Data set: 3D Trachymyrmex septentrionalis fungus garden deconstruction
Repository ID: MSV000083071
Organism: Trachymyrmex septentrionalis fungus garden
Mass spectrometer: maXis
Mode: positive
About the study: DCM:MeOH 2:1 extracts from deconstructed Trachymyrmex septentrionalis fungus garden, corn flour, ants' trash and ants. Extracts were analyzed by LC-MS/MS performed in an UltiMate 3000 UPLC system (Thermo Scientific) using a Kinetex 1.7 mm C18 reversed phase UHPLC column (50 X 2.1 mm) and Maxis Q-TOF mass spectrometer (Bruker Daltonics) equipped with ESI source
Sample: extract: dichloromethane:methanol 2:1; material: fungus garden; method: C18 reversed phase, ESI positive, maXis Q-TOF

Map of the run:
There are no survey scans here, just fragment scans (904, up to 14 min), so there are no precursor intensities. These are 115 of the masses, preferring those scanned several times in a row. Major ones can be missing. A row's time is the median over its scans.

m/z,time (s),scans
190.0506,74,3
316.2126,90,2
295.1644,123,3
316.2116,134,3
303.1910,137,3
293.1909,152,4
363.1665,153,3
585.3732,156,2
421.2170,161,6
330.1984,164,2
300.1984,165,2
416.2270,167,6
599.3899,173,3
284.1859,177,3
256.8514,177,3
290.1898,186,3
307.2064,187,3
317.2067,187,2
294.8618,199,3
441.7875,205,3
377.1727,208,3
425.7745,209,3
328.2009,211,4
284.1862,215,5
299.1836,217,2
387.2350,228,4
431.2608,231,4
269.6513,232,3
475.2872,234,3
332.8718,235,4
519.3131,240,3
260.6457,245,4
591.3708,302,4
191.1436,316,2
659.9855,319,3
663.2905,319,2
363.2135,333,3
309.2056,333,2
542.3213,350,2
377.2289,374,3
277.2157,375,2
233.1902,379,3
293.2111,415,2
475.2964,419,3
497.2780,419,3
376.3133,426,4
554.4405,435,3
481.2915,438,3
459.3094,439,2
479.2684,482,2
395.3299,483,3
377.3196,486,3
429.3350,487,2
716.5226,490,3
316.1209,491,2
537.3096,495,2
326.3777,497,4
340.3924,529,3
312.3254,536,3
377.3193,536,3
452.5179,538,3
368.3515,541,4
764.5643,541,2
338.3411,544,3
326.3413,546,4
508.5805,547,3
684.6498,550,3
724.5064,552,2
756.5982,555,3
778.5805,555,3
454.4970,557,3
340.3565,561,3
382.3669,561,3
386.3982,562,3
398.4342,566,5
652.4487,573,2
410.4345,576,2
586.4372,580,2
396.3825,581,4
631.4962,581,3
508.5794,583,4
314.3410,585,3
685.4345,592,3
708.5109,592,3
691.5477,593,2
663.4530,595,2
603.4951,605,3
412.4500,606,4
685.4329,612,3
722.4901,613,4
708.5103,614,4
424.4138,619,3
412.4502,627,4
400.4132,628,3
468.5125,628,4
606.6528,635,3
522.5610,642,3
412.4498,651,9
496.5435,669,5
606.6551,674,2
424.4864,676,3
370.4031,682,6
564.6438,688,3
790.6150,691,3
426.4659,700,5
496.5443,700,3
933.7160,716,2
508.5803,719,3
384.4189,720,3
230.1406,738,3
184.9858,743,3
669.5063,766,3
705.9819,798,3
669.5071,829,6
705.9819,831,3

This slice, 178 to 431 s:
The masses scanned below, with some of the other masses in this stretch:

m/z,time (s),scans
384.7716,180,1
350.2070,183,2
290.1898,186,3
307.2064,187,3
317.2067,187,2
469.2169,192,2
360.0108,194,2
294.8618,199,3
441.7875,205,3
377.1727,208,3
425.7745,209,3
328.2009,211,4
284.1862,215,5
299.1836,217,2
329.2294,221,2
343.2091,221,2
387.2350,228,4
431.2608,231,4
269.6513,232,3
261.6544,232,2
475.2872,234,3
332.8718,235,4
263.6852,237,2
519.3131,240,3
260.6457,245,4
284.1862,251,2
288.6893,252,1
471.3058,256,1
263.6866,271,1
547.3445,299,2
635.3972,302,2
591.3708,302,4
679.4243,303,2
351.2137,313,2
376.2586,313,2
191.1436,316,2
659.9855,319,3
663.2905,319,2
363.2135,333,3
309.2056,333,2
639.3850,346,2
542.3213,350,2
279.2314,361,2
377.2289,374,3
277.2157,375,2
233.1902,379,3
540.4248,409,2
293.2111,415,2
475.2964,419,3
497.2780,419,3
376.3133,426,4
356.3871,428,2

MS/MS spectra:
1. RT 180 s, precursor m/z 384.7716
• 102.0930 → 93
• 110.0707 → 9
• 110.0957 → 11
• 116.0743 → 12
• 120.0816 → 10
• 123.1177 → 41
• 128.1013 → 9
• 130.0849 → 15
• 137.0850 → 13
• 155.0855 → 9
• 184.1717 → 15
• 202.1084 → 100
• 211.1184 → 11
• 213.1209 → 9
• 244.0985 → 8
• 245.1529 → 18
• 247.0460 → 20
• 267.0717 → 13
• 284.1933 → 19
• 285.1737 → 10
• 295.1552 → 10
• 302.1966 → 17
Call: Small ions: 155.0855 C12H11+, 123.1177 C9H15+, 120.0816 C8H10N+.

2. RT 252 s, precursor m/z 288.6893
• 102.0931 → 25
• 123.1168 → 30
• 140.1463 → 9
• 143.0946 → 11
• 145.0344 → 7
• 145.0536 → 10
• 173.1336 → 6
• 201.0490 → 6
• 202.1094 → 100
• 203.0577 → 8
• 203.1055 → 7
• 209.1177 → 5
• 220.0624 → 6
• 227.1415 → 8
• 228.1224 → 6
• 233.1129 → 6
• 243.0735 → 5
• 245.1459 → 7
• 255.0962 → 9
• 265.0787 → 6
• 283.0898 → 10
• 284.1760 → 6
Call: No annotation.

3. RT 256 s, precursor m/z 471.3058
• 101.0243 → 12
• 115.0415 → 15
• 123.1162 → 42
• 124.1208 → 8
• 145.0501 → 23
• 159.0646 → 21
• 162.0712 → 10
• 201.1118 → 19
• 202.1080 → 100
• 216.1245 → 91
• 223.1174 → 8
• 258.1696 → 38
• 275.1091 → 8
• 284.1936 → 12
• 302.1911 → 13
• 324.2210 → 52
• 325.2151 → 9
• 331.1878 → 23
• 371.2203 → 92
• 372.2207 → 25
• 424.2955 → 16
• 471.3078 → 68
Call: Small ions: 101.0243 C4H5O3+. Ranked ion formulas (unconfirmed): C24H43N2O7+, score 0.21.

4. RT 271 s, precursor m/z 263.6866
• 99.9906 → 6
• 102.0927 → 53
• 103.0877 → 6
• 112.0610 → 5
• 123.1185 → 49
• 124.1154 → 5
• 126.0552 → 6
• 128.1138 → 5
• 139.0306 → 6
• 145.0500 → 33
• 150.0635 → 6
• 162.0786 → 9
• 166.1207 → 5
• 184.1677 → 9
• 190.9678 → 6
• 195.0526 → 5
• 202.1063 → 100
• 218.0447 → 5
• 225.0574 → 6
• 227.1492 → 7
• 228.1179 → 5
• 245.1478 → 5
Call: Not annotated.

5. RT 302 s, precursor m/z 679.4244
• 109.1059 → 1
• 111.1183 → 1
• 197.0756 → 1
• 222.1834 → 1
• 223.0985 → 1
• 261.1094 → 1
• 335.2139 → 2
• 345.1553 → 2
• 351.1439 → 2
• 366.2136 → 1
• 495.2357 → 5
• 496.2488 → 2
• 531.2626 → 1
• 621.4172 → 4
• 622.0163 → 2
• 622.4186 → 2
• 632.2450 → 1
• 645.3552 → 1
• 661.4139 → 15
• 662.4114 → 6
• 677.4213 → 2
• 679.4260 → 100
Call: Losses from the precursor: H2O to 661.4139. Small ions: 111.1183 C8H15+.

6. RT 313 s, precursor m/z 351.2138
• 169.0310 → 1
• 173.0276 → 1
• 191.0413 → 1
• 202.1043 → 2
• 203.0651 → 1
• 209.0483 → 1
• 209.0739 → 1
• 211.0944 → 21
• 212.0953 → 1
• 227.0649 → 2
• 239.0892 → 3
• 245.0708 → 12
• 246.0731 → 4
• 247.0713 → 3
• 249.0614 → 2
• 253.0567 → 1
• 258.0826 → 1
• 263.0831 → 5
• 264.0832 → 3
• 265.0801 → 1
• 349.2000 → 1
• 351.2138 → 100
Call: Tentatively the lipid FA 18:2;O3 (C18H32O5, [M+Na]+).

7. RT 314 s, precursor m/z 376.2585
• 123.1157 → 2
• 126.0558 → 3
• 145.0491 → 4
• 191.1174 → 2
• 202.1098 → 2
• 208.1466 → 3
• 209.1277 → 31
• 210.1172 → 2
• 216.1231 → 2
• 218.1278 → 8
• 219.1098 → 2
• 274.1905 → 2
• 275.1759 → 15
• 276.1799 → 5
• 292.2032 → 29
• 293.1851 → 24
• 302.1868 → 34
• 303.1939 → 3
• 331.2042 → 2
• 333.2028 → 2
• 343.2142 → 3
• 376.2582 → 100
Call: Tentatively CC(C)(C)C(=O)Nc1cc(NC(=O)C(C)(C)C)cc(NC(=O)C(C)(C)C)c1 (C21H33N3O3, [M+H]+). Class: Benzene and substituted derivatives.
Peak formulas, by exact mass:
  m/z 376.2582 C21H34N3O3+ precursor
  m/z 331.2042 C19H27N2O3+
  m/z 302.1868 C17H24N3O2+
  m/z 293.1851 C16H25N2O3+
  m/z 292.2032 C16H26N3O2+
  m/z 275.1759 C16H23N2O2+
  m/z 274.1905 C16H24N3O+
  m/z 191.1174 C11H15N2O+
  m/z 126.0558 C6H8NO2+
Chance of each structure for C21H33N3O3 [M+H]+:
  CC(C)(C)C(=O)Nc1cc(NC(=O)C(C)(C)C)cc(NC(=O)C(C)(C)C)c1, p=0.68
  something else, p=0.32

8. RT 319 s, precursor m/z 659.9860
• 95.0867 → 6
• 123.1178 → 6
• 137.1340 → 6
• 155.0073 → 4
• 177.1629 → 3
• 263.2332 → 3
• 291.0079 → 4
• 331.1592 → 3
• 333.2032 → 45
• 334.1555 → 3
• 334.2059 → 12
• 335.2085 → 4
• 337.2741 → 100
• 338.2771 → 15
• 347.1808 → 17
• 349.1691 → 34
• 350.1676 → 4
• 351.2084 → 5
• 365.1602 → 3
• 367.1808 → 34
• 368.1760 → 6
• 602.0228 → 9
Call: Small ions: 137.1340 C10H17+, 123.1178 C9H15+, 95.0867 C7H11+.

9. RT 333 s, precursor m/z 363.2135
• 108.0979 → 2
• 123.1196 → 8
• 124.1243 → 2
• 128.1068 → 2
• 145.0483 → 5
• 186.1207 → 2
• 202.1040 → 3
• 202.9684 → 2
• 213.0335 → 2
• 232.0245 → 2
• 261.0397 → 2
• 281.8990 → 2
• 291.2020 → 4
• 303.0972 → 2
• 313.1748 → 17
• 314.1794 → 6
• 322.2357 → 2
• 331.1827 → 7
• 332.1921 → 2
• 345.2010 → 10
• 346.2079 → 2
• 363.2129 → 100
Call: Best ion formula, uncertain: C19H32NaO5+. This scan alone may not settle the call.

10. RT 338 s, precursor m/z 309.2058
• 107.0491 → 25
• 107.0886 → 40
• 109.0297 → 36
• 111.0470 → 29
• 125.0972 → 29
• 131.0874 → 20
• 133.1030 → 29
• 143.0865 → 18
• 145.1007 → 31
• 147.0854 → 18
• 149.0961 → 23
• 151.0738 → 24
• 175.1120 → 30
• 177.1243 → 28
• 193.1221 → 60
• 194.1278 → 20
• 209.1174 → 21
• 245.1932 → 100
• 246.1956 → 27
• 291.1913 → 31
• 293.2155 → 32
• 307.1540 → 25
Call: Ion formula C18H29O4+; adduct and structure open. Much of the strong signal is not assigned to this ion.

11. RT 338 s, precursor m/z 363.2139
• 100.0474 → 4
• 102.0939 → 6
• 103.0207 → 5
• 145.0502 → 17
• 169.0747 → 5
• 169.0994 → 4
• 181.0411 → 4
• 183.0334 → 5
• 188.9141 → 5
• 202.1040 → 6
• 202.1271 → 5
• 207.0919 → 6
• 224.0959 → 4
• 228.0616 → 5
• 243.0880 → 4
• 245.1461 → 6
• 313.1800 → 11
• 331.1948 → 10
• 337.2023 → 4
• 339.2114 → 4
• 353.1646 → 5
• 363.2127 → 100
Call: Best ion formula, uncertain: C19H32NaO5+. This scan alone may not settle the call.

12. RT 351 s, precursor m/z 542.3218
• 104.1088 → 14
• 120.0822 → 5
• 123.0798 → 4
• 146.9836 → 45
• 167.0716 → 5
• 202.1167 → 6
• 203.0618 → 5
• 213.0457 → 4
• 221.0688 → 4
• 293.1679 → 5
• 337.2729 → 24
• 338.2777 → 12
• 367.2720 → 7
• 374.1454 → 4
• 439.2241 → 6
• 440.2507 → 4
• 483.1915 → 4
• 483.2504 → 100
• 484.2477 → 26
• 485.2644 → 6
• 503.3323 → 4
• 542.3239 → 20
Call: Ion C26H50NNaO7P+, likely [M+Na]+ of C26H50NO7P; structure open. Class: Glycerophospholipids.
Peak formulas, by exact mass:
  m/z 542.3239 C26H50NNaO7P+ precursor
  m/z 485.2644 C23H43NaO7P+
  m/z 484.2477 C22H40NNaO7P+
  m/z 483.2504 C23H41NaO7P+
  m/z 439.2241 C21H37NaO6P+
  m/z 167.0716 C9H11O3+
  m/z 146.9836 C4H4O4P+
  m/z 120.0822 C8H10N+

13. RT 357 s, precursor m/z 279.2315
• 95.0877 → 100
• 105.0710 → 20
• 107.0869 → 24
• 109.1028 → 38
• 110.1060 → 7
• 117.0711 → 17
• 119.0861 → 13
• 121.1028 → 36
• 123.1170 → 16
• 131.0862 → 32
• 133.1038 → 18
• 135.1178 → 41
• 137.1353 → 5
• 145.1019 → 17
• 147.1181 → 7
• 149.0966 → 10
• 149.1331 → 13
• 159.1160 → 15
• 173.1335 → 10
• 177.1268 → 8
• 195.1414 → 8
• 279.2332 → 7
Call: Ion formula C18H31O2+; adduct and structure open. Much of the strong signal is not assigned to this ion.

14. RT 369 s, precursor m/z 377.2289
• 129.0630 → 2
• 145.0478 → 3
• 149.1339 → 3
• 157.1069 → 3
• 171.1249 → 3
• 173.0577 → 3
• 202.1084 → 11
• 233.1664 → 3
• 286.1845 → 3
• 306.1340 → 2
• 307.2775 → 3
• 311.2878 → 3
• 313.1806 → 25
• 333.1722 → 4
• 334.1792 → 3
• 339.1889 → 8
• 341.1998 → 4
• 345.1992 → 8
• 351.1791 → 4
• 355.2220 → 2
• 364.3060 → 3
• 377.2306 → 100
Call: Best ion formula, uncertain: C20H34NaO5+. This scan alone may not settle the call.

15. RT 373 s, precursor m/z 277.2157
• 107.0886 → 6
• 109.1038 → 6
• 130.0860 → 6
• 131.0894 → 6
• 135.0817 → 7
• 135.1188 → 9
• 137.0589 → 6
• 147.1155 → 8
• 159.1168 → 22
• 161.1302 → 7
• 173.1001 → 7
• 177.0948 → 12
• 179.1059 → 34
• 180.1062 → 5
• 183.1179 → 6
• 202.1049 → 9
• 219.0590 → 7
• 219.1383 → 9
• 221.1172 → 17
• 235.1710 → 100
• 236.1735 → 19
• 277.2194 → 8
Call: Ion C18H29O2+, likely [M+H]+ of C18H28O2; structure open.
Peak formulas, by exact mass:
  m/z 277.2194 C18H29O2+ precursor
  m/z 235.1710 C15H23O2+
  m/z 219.1383 C14H19O2+
  m/z 159.1168 C12H15+
  m/z 135.0817 C9H11O+

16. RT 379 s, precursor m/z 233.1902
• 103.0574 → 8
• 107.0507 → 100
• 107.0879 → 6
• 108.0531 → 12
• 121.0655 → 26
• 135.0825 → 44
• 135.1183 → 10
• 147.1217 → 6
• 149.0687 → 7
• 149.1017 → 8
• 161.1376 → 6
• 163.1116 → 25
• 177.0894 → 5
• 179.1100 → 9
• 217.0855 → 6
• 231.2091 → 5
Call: Best ion formula, uncertain: C16H25O+. This spectrum alone may not be enough to confirm it. Much of the strong signal is not assigned to this ion.

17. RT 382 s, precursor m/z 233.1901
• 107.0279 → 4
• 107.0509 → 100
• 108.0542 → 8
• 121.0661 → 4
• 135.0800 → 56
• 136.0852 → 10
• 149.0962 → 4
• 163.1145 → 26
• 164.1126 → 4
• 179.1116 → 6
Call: Best ion formula, uncertain: C16H25O+. This spectrum alone may not be enough to confirm it. Much of the strong signal is not assigned to this ion.

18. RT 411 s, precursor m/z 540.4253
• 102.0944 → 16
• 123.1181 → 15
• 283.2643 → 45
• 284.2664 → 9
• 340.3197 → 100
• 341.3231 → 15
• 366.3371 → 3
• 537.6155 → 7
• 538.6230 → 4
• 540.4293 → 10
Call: Best ion formula, uncertain: C31H58NO6+. This scan alone may not settle the call.

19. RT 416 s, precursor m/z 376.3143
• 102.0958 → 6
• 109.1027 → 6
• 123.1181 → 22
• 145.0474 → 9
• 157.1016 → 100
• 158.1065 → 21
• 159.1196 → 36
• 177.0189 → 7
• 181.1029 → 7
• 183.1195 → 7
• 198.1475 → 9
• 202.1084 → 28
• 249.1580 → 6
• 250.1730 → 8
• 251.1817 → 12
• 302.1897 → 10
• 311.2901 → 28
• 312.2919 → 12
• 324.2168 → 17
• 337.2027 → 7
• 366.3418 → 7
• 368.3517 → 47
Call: Small ions: 157.1016 C12H13+, 123.1181 C9H15+.

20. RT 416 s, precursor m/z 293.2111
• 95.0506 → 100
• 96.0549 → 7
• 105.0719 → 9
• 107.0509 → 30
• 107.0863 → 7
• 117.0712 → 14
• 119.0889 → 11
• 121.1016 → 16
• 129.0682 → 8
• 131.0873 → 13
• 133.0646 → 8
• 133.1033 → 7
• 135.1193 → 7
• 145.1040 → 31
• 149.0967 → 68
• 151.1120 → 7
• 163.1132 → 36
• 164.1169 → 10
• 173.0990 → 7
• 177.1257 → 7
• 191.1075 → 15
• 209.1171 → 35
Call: Small ions: 163.1132 C11H15O+, 121.1016 C9H13+, 117.0712 C9H9+, 107.0863 C8H11+.

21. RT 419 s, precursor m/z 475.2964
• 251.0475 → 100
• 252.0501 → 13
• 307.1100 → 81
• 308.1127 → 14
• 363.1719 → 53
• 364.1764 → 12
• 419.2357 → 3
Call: Ion C28H44O4P+, likely [M+H]+ of C28H43O4P; structure open. Class: Organic phosphoric acids and derivatives.
Peak formulas, by exact mass:
  m/z 363.1719 C20H28O4P+
  m/z 307.1100 C16H20O4P+
  m/z 251.0475 C12H12O4P+

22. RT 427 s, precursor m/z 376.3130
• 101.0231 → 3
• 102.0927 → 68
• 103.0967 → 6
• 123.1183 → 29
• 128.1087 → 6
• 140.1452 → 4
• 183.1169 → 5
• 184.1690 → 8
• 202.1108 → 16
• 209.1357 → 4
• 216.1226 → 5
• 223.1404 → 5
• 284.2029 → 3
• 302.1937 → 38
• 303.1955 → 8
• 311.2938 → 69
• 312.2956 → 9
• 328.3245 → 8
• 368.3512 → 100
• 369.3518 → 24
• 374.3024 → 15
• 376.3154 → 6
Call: Small ions: 123.1183 C9H15+, 102.0927 C5H12NO+.

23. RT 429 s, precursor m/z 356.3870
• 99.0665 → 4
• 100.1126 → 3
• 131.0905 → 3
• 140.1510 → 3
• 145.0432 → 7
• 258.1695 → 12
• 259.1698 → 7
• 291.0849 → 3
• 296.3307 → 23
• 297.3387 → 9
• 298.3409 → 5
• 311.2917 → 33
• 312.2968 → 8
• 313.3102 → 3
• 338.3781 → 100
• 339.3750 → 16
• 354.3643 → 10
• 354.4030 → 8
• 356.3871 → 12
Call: Ion C23H50NO+, likely [M+H]+ of C23H49NO; structure open.
Peak formulas, by exact mass:
  m/z 356.3871 C23H50NO+ precursor
  m/z 338.3781 C23H48N+
  m/z 296.3307 C20H42N+

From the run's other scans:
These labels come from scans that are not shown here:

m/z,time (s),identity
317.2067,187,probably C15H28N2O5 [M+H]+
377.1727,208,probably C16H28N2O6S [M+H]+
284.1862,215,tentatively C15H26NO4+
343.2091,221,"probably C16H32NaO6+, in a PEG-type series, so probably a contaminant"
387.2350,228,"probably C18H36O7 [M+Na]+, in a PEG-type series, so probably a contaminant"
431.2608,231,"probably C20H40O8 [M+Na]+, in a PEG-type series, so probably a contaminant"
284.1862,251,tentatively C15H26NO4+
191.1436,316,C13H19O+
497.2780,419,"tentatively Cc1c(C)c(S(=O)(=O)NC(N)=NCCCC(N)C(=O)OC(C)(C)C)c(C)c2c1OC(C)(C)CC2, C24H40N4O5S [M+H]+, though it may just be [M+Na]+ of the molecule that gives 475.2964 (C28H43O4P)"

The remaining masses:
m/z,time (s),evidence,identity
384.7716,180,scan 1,no label
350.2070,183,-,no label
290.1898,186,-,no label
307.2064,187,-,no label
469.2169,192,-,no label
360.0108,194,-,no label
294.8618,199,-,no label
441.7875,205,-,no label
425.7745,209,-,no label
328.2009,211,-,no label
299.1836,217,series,"probably a PEG-type polymer or detergent, one of a series 44.026 Da apart in neutral mass"
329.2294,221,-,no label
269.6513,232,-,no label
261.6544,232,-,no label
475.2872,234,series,"probably a PEG-type polymer or detergent, one of a series 44.026 Da apart in neutral mass"
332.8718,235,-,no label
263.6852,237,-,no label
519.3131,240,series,"probably a PEG-type polymer or detergent, one of a series 44.026 Da apart in neutral mass"
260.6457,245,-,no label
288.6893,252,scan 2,no label
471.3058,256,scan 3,no label
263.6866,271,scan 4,no label
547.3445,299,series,"probably a PEG-type polymer or detergent, one of a series 44.026 Da apart in neutral mass"
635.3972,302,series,"probably a PEG-type polymer or detergent, one of a series 44.026 Da apart in neutral mass"
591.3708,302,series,"probably a PEG-type polymer or detergent, one of a series 44.026 Da apart in neutral mass"
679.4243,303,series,"probably a PEG-type polymer or detergent, one of a series 44.026 Da apart in neutral mass"
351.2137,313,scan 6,"tentatively FA 18:2;O3, C18H32O5 [M+Na]+"
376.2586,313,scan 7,"tentatively CC(C)(C)C(=O)Nc1cc(NC(=O)C(C)(C)C)cc(NC(=O)C(C)(C)C)c1, C21H33N3O3 [M+H]+, usually a lab contaminant"
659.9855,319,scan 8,no label
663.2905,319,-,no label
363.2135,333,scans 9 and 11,tentatively C19H32NaO5+
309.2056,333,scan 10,probably C18H29O4+ (the spectrum may be mixed)
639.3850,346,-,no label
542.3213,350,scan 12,probably C26H50NO7P [M+Na]+
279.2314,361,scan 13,probably C18H31O2+ (the spectrum may be mixed)
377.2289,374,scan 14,tentatively C20H34NaO5+
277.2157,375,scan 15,probably C18H28O2 [M+H]+
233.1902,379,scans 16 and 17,tentatively C16H25O+ (the spectrum may be mixed)
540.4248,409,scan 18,tentatively C31H58NO6+
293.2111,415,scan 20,no label
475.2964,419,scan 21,probably C28H43O4P [M+H]+
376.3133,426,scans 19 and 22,no label
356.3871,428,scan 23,probably C23H49NO [M+H]+